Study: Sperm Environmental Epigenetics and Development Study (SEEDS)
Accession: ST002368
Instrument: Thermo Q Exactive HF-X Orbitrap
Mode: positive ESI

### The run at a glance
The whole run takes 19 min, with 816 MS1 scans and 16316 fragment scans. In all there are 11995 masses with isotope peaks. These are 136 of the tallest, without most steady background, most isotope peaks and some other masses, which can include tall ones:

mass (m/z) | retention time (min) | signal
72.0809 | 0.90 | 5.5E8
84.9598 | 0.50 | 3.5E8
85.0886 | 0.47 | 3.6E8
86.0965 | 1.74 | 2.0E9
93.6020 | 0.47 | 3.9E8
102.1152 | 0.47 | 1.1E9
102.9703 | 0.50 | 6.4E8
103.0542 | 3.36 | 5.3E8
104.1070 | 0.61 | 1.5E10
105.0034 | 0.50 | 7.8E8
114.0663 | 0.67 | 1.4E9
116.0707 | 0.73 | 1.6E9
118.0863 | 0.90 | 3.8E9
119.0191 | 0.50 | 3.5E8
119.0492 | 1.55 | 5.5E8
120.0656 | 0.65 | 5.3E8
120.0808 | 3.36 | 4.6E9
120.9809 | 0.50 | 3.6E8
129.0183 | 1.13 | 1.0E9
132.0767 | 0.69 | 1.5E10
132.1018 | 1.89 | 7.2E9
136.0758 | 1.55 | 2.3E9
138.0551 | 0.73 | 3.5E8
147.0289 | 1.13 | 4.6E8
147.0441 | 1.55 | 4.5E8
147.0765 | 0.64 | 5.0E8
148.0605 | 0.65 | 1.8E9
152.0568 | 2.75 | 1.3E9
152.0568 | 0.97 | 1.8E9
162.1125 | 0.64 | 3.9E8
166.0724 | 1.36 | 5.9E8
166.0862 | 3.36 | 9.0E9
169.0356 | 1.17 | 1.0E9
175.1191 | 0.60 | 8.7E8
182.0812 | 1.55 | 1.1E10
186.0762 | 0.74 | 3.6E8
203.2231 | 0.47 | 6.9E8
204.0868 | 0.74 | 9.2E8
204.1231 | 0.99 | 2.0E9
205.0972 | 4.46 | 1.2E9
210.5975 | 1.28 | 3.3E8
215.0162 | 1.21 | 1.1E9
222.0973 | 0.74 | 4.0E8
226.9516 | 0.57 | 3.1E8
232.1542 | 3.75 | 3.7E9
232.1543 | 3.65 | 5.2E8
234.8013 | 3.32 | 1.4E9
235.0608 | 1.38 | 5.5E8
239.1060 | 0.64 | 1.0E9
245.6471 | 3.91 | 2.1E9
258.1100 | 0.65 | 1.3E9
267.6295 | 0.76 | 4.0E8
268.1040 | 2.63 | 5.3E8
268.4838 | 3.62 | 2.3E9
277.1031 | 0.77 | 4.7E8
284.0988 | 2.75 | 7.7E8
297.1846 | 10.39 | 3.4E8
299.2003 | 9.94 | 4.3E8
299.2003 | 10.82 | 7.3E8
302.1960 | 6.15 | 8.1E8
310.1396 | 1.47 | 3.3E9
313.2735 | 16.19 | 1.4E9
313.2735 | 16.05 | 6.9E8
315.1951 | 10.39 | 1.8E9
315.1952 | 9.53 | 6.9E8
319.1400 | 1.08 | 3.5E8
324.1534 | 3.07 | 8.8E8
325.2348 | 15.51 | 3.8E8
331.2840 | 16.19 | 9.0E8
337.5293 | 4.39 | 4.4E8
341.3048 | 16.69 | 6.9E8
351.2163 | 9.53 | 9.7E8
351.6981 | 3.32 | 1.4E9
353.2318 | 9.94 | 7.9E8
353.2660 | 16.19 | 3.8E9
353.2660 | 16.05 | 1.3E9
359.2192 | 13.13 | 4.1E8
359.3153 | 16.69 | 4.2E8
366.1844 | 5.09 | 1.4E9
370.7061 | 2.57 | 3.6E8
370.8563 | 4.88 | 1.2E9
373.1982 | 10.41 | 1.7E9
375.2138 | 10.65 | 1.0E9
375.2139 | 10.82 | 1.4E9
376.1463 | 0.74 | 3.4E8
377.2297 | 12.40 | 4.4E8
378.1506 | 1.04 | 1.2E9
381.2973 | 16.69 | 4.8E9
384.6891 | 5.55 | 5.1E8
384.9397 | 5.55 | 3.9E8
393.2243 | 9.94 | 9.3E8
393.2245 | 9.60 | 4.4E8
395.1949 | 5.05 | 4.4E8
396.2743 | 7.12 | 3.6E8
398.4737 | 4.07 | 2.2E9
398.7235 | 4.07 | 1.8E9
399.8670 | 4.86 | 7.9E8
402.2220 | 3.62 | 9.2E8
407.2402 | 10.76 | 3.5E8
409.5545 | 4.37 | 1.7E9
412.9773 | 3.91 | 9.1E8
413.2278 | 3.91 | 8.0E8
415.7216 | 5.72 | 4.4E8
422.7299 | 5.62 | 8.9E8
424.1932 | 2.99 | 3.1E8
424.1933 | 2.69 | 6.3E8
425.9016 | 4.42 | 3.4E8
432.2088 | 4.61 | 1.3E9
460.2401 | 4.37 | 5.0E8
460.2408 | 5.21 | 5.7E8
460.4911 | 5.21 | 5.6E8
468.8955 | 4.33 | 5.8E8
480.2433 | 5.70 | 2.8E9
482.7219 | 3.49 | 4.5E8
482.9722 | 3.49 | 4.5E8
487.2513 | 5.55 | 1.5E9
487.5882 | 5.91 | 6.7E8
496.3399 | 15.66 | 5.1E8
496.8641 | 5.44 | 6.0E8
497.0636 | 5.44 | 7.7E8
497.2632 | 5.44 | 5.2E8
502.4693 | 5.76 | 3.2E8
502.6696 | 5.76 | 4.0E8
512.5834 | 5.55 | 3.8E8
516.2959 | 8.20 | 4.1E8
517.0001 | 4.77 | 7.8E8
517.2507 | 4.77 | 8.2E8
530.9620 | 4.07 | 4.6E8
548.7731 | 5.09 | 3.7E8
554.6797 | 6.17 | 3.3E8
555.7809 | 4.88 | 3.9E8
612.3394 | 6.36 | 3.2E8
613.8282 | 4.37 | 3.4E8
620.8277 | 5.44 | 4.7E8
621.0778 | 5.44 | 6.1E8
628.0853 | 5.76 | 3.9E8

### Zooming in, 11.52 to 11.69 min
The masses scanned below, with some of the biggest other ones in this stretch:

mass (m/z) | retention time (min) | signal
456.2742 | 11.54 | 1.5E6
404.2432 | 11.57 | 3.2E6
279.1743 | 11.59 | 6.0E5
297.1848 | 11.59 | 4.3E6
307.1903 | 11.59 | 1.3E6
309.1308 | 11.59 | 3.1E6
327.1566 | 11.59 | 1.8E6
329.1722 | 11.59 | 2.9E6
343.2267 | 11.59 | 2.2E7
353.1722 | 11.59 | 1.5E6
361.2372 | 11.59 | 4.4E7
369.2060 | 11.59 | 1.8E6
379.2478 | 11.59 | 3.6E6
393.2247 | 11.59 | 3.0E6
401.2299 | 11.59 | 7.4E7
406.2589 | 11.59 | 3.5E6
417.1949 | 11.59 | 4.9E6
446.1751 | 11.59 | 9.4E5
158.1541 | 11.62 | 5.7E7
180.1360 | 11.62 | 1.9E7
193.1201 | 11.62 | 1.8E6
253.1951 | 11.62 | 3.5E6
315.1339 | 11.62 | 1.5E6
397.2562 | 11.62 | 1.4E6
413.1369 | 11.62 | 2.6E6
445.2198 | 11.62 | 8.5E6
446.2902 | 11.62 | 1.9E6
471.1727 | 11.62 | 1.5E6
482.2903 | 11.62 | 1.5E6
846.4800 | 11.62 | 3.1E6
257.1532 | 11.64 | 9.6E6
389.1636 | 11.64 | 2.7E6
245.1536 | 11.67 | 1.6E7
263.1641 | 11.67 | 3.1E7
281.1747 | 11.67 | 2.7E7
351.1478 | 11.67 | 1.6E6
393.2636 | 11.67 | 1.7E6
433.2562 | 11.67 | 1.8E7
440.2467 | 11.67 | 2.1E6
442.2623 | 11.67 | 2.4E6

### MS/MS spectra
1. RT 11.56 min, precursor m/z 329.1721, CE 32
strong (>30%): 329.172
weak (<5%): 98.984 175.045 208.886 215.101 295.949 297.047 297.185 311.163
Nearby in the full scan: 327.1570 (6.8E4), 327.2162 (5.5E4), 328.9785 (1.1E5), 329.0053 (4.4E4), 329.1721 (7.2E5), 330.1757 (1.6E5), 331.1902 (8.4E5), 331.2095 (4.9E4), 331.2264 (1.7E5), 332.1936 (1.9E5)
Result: Best ion formula, uncertain: C18H26NaO4+. This scan alone may not settle the call. (p = 0.87).
Annotated peaks: 311.163 C18H24NaO3+ loss of H2O | 329.172 C18H26NaO4+ precursor

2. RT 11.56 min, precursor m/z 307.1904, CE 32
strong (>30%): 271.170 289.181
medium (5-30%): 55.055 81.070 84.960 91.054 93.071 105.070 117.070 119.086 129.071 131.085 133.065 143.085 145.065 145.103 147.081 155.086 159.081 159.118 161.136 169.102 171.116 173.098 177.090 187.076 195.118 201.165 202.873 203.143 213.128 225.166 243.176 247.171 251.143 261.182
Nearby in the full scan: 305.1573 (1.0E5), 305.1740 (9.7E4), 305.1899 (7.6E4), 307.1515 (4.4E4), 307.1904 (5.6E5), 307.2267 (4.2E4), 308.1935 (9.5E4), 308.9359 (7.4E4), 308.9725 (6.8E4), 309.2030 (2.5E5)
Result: Ion formula C18H27O4+; adduct and structure open. (p = 1.00).
Annotated peaks: 55.055 C4H7+ | 81.070 C6H9+ | 91.054 C7H7+ | 93.071 C7H9+ | 105.070 C8H9+ | 117.070 C9H9+ | 119.086 C9H11+ | 131.085 C10H11+ | 133.065 C9H9O+ | 143.085 C11H11+ | 145.065 C10H9O+ | 147.081 C10H11O+ | 155.086 C12H11+ | 159.081 C11H11O+ | 171.116 C13H15+ | 177.090 C11H13O2+ | 201.165 C15H21+ | 203.143 C14H19O+ | 213.128 C15H17O+ | 271.170 C18H23O2+ loss of 2 H2O | 289.181 C18H25O3+ loss of H2O

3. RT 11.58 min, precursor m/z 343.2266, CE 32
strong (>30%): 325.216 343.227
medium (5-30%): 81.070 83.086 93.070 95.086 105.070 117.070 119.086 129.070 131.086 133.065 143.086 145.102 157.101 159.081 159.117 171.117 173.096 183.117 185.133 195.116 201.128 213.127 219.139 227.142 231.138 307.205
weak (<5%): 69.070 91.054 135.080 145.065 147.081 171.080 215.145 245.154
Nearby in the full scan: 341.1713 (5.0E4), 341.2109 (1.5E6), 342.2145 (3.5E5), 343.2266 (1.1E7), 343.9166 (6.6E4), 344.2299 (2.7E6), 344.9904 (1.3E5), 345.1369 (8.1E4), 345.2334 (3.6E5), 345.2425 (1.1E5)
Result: Ion formula C22H31O3+; adduct and structure open. (p = 1.00).
Annotated peaks: 69.070 C5H9+ | 81.070 C6H9+ | 83.086 C6H11+ | 91.054 C7H7+ | 93.070 C7H9+ | 95.086 C7H11+ | 105.070 C8H9+ | 117.070 C9H9+ | 119.086 C9H11+ | 129.070 C10H9+ | 131.086 C10H11+ | 133.065 C9H9O+ | 135.080 C9H11O+ | 143.086 C11H11+ | 145.065 C10H9O+ | 145.102 C11H13+ | 147.081 C10H11O+ | 157.101 C12H13+ | 159.081 C11H11O+ | 159.117 C12H15+ | 171.080 C12H11O+ | 171.117 C13H15+ | 173.096 C12H13O+ | 183.117 C14H15+ | 185.133 C14H17+ | 195.116 C15H15+ | 201.128 C14H17O+ | 213.127 C15H17O+ | 219.139 C14H19O2+ | 231.138 C15H19O2+ | 245.154 C16H21O2+ loss of C6H10O | 307.205 C22H27O+ loss of 2 H2O | 325.216 C22H29O2+ loss of H2O | 343.227 C22H31O3+ precursor

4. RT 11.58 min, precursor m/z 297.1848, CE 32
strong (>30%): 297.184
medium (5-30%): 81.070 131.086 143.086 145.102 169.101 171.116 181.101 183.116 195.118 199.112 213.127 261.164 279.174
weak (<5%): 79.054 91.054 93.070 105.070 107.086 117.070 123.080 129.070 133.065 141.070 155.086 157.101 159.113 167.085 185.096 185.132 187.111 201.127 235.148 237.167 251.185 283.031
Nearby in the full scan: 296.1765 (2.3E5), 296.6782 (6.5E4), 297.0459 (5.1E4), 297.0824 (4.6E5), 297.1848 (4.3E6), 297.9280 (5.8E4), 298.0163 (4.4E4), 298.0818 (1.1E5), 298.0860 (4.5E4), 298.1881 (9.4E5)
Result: Ion formula C20H25O2+; adduct and structure open. (p = 1.00).
Annotated peaks: 79.054 C6H7+ | 81.070 C6H9+ | 91.054 C7H7+ | 93.070 C7H9+ | 105.070 C8H9+ | 107.086 C8H11+ | 117.070 C9H9+ | 123.080 C8H11O+ | 129.070 C10H9+ | 131.086 C10H11+ | 133.065 C9H9O+ | 141.070 C11H9+ | 143.086 C11H11+ | 145.102 C11H13+ | 155.086 C12H11+ | 157.101 C12H13+ | 167.085 C13H11+ | 169.101 C13H13+ | 171.116 C13H15+ | 181.101 C14H13+ | 183.116 C14H15+ | 185.096 C13H13O+ | 185.132 C14H17+ | 187.111 C13H15O+ | 195.118 C15H15+ | 199.112 C14H15O+ loss of C6H10O | 201.127 C14H17O+ loss of C6H8O | 213.127 C15H17O+ loss of C5H8O | 235.148 C18H19+ loss of C2H6O2 | 261.164 C20H21+ loss of 2 H2O | 279.174 C20H23O+ loss of H2O | 297.184 C20H25O2+ precursor

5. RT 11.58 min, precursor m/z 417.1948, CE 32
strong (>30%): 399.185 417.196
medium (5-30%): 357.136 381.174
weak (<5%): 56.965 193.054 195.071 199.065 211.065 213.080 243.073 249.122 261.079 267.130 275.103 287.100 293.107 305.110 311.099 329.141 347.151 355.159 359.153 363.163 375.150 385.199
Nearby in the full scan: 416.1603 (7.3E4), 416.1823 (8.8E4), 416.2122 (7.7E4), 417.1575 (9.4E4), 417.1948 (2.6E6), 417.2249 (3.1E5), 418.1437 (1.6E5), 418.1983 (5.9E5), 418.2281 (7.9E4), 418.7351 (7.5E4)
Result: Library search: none. No confident formula. Mass differences fit H2O to 399.185, 2 H2O to 381.174.

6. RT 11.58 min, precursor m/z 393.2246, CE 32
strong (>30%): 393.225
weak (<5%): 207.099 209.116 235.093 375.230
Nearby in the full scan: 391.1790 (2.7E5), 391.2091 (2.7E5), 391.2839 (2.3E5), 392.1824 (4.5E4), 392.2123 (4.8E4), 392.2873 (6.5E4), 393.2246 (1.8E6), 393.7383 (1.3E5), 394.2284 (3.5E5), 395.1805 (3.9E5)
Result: Ion C20H34NaO6+, likely [M+Na]+ of C20H34O6; structure open. (p = 0.99).
Annotated peaks: 207.099 C10H16NaO3+ | 235.093 C11H16NaO4+ | 393.225 C20H34NaO6+ precursor

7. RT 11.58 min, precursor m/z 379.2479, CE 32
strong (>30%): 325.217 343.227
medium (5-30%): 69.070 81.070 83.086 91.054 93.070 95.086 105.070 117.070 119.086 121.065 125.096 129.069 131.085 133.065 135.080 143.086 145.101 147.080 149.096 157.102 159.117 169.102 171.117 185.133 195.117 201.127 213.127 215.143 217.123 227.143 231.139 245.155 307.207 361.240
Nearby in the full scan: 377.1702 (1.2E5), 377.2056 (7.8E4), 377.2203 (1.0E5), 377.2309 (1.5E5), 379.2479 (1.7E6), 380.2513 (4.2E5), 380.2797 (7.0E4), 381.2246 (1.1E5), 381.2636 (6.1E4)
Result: Ion formula C22H35O5+; adduct and structure open. (p = 1.00).
Annotated peaks: 69.070 C5H9+ | 81.070 C6H9+ | 83.086 C6H11+ | 91.054 C7H7+ | 93.070 C7H9+ | 95.086 C7H11+ | 105.070 C8H9+ | 117.070 C9H9+ | 119.086 C9H11+ | 121.065 C8H9O+ | 125.096 C8H13O+ | 129.069 C10H9+ | 131.085 C10H11+ | 133.065 C9H9O+ | 135.080 C9H11O+ | 143.086 C11H11+ | 145.101 C11H13+ | 147.080 C10H11O+ | 149.096 C10H13O+ | 157.102 C12H13+ | 159.117 C12H15+ | 169.102 C13H13+ | 171.117 C13H15+ | 185.133 C14H17+ | 195.117 C15H15+ | 201.127 C14H17O+ | 215.143 C15H19O+ | 217.123 C14H17O2+ | 245.155 C16H21O2+ | 307.207 C22H27O+ | 325.217 C22H29O2+ loss of 3 H2O | 343.227 C22H31O3+ loss of 2 H2O

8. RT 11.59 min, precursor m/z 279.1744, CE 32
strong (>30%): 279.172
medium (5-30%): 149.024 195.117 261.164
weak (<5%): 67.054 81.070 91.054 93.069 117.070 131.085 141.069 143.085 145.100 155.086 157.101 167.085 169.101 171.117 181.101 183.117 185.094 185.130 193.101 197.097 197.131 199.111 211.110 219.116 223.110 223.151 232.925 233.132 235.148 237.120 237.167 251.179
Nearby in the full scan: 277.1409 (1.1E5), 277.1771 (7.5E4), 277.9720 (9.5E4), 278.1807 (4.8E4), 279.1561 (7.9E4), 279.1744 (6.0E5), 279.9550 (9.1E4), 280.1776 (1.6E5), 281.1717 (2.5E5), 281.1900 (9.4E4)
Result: Comes out with scan 4, which has this ion among its fragments, so it may be a piece formed before the scan. From this scan alone: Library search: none. No confident formula. Mass differences fit H2O to 261.164, CO to 251.179, C2H6O to 233.132. Small ions: 171.117 C13H15+, 169.101 C13H13+, 143.085 C11H11+, 141.069 C11H9+, 117.070 C9H9+, 91.054 C7H7+, 81.070 C6H9+, 67.054 C5H7+.

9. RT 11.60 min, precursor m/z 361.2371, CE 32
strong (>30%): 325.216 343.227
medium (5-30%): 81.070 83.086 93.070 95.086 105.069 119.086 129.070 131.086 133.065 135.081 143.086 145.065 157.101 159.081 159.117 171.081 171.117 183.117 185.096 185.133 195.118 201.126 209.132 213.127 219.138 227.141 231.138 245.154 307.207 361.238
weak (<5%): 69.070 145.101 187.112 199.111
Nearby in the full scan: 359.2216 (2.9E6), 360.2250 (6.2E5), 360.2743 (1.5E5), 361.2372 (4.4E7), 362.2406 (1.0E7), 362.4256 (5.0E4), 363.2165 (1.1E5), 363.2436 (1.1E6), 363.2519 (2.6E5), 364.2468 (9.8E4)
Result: Elutes with scan 7, and the two masses fit one molecule, C22H34O5, as [M+H]+ there and [M+H-H2O]+ here. The ion is then C22H33O4+.
Annotated peaks: 69.070 C5H9+ | 81.070 C6H9+ | 83.086 C6H11+ | 93.070 C7H9+ | 95.086 C7H11+ | 105.069 C8H9+ | 119.086 C9H11+ | 129.070 C10H9+ | 131.086 C10H11+ | 133.065 C9H9O+ | 135.081 C9H11O+ | 143.086 C11H11+ | 145.065 C10H9O+ | 145.101 C11H13+ | 157.101 C12H13+ | 159.081 C11H11O+ | 159.117 C12H15+ | 171.081 C12H11O+ | 171.117 C13H15+ | 183.117 C14H15+ | 185.096 C13H13O+ | 185.133 C14H17+ | 187.112 C13H15O+ | 195.118 C15H15+ | 199.111 C14H15O+ | 213.127 C15H17O+ | 219.138 C14H19O2+ | 231.138 C15H19O2+ | 245.154 C16H21O2+ | 307.207 C22H27O+ loss of 3 H2O | 325.216 C22H29O2+ loss of 2 H2O | 343.227 C22H31O3+ loss of H2O | 361.238 C22H33O4+ precursor

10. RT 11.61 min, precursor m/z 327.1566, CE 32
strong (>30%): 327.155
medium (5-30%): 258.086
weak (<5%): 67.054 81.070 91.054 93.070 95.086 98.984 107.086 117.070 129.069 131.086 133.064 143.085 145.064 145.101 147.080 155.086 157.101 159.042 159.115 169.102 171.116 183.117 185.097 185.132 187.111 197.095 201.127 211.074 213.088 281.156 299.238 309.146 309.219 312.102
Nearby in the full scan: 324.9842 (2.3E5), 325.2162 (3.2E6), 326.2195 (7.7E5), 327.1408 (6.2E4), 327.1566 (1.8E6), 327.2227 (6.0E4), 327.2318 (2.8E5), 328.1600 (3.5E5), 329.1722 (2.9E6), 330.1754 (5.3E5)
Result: Ion C18H24NaO4+, likely [M+Na]+ of C18H24O4; structure open. (p = 0.74).
Annotated peaks: 67.054 C5H7+ | 81.070 C6H9+ | 91.054 C7H7+ | 93.070 C7H9+ | 95.086 C7H11+ | 107.086 C8H11+ | 117.070 C9H9+ | 129.069 C10H9+ | 131.086 C10H11+ | 133.064 C9H9O+ | 143.085 C11H11+ | 145.064 C10H9O+ | 145.101 C11H13+ | 147.080 C10H11O+ | 155.086 C12H11+ | 157.101 C12H13+ | 159.042 C8H8NaO2+ | 169.102 C13H13+ | 171.116 C13H15+ | 183.117 C14H15+ | 185.132 C14H17+ | 201.127 C14H17O+ | 211.074 C12H12NaO2+ | 213.088 C12H14NaO2+ | 258.086 C13H15NaO4+• | 309.146 C18H22NaO3+ loss of H2O | 327.155 C18H24NaO4+ precursor

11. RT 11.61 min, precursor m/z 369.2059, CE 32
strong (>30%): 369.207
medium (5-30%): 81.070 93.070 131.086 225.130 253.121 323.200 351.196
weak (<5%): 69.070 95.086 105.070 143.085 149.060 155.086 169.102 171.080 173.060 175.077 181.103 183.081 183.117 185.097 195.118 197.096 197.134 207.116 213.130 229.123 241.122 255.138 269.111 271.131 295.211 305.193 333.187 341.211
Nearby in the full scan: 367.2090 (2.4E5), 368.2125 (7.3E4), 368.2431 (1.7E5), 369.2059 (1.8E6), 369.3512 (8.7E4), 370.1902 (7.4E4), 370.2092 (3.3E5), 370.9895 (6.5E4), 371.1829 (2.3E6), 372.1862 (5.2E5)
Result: Ion formula C23H29O4+; adduct and structure open. (p = 0.99).
Annotated peaks: 69.070 C5H9+ | 81.070 C6H9+ | 93.070 C7H9+ | 95.086 C7H11+ | 105.070 C8H9+ | 131.086 C10H11+ | 143.085 C11H11+ | 149.060 C9H9O2+ | 155.086 C12H11+ | 169.102 C13H13+ | 171.080 C12H11O+ | 173.060 C11H9O2+ | 183.081 C13H11O+ | 183.117 C14H15+ | 185.097 C13H13O+ | 195.118 C15H15+ | 197.096 C14H13O+ | 197.134 C15H17+ | 229.123 C15H17O2+ | 241.122 C16H17O2+ | 255.138 C17H19O2+ | 323.200 C22H27O2+ loss of CH2O2 | 341.211 C22H29O3+ loss of CO | 351.196 C23H27O3+ loss of H2O | 369.207 C23H29O4+ precursor

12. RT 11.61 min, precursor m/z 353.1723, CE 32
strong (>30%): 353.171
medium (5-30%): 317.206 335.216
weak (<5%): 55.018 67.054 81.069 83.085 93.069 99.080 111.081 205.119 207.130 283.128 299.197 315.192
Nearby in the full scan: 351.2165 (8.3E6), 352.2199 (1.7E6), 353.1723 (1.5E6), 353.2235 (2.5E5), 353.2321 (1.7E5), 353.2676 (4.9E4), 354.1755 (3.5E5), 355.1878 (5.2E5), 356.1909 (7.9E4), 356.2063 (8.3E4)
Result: Best ion formula, uncertain: C20H26NaO4+. Another ion of the same compound would help confirm this.

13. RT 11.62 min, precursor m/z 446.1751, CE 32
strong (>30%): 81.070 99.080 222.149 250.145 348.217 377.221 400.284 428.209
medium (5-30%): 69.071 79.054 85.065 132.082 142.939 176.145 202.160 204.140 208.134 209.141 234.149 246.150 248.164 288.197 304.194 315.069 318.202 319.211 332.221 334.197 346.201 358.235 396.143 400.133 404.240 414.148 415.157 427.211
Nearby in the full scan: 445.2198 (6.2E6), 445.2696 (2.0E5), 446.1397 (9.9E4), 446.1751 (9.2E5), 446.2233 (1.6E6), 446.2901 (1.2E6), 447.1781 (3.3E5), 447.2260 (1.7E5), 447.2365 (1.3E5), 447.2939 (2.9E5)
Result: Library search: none. No confident formula. Small ions: 99.080 C6H11O+, 85.065 C5H9O+, 81.070 C6H9+, 79.054 C6H7+, 69.071 C5H9+. The spectrum may be mixed.

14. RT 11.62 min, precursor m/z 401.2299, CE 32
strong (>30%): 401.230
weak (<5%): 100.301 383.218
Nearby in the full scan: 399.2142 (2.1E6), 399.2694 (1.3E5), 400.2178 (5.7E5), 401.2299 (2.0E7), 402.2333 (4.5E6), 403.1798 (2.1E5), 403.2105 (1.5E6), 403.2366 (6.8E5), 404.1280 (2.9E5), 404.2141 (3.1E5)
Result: Appears at about the same time as scan 7, and together they fit one molecule, C22H34O5, as [M+H]+ there and [M+Na]+ here. So this ion is probably C22H34NaO5+.

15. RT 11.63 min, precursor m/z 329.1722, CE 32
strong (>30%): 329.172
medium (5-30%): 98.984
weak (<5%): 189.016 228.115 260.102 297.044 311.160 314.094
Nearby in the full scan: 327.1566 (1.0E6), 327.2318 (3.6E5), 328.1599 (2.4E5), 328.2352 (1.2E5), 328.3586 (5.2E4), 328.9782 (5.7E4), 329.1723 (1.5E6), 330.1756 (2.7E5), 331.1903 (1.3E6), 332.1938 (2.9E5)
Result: Best ion formula, uncertain: C18H26NaO4+. This scan alone may not settle the call. (p = 0.87).
Annotated peaks: 189.016 C8H6NaO4+ | 228.115 C15H16O2+• | 260.102 C13H17NaO4+• | 329.172 C18H26NaO4+ precursor

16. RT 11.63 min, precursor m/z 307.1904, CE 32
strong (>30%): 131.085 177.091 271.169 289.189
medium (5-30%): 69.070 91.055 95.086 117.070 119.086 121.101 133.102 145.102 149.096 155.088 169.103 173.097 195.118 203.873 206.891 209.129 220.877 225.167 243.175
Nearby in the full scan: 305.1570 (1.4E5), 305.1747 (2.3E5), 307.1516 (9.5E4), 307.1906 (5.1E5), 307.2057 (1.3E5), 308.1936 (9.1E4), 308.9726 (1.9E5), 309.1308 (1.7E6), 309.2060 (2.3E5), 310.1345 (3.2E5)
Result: Ion formula C18H27O4+; adduct and structure open. (p = 1.00).
Annotated peaks: 69.070 C5H9+ | 91.055 C7H7+ | 95.086 C7H11+ | 117.070 C9H9+ | 119.086 C9H11+ | 121.101 C9H13+ | 131.085 C10H11+ | 145.102 C11H13+ | 149.096 C10H13O+ | 173.097 C12H13O+ | 177.091 C11H13O2+ | 195.118 C15H15+ | 243.175 C17H23O+ loss of CH2O2 + H2O | 271.169 C18H23O2+ loss of 2 H2O

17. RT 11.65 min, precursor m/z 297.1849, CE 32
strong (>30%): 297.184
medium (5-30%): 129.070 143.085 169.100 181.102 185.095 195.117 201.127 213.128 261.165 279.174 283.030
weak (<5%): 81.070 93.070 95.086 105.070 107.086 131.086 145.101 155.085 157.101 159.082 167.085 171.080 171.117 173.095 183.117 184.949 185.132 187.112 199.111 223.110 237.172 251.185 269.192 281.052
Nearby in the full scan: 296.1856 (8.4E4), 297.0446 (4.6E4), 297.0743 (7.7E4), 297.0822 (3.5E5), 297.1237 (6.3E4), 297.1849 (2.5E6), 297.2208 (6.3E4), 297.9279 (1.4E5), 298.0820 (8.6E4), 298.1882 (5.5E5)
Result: Ion formula C20H25O2+; adduct and structure open. (p = 1.00).
Annotated peaks: 81.070 C6H9+ | 93.070 C7H9+ | 95.086 C7H11+ | 105.070 C8H9+ | 107.086 C8H11+ | 129.070 C10H9+ | 131.086 C10H11+ | 143.085 C11H11+ | 145.101 C11H13+ | 155.085 C12H11+ | 157.101 C12H13+ | 167.085 C13H11+ | 169.100 C13H13+ | 171.080 C12H11O+ | 171.117 C13H15+ | 173.095 C12H13O+ | 181.102 C14H13+ | 183.117 C14H15+ | 185.132 C14H17+ | 187.112 C13H15O+ | 195.117 C15H15+ | 199.111 C14H15O+ loss of C6H10O | 201.127 C14H17O+ loss of C6H8O | 213.128 C15H17O+ loss of C5H8O | 261.165 C20H21+ loss of 2 H2O | 279.174 C20H23O+ loss of H2O | 297.184 C20H25O2+ precursor

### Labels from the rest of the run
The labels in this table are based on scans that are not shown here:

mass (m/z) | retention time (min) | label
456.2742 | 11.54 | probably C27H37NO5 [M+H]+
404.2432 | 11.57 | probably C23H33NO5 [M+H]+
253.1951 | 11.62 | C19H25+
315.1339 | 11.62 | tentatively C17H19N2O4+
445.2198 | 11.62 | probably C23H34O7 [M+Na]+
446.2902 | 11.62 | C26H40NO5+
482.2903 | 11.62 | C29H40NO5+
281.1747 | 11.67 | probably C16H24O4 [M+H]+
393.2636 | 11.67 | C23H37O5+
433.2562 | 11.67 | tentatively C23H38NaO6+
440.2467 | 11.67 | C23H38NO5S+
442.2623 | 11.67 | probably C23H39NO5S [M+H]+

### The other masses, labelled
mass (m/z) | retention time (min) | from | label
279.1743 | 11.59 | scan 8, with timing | probably an in-source fragment of the molecule that gives 297.1848 (C20H25O2+)
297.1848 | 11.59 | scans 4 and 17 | C20H25O2+
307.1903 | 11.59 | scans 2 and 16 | C18H27O4+
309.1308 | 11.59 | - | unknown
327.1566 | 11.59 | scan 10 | probably C18H24O4 [M+Na]+
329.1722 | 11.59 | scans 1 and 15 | tentatively C18H26NaO4+
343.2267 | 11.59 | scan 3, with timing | probably [M+H-2H2O]+ of the molecule that gives 379.2478 (C22H34O5)
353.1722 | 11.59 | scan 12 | tentatively C20H26NaO4+
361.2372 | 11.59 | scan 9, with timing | probably [M+H-H2O]+ of the molecule that gives 379.2478 (C22H34O5)
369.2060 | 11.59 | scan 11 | C23H29O4+
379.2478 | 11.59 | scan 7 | C22H35O5+, which with 401.2299, 361.2372 and 343.2267 fits [M+H]+ of C22H34O5
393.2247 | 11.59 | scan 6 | probably C20H34O6 [M+Na]+
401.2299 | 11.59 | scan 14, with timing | probably [M+Na]+ of the molecule that gives 379.2478 (C22H34O5)
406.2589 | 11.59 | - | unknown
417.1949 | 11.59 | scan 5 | unknown
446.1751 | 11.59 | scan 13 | unknown
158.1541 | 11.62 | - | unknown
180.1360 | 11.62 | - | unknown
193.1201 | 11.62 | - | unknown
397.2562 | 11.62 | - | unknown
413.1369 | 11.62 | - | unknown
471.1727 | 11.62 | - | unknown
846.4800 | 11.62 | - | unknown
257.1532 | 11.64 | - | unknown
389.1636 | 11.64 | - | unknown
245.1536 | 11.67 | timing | probably [M+H-2H2O]+ of the molecule that gives 281.1747 (C16H24O4)
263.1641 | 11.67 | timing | probably [M+H-H2O]+ of the molecule that gives 281.1747 (C16H24O4)
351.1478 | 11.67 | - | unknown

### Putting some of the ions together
- At 11.59 min, 4 masses probably come from one molecule, C22H34O5: 379.2478 [M+H]+, 401.2299 [M+Na]+, 361.2372 [M+H-H2O]+ and 343.2267 [M+H-2H2O]+.
- At 11.67 min, 3 masses probably come from one molecule, C16H24O4: 281.1747 [M+H]+, 263.1641 [M+H-H2O]+ and 245.1536 [M+H-2H2O]+.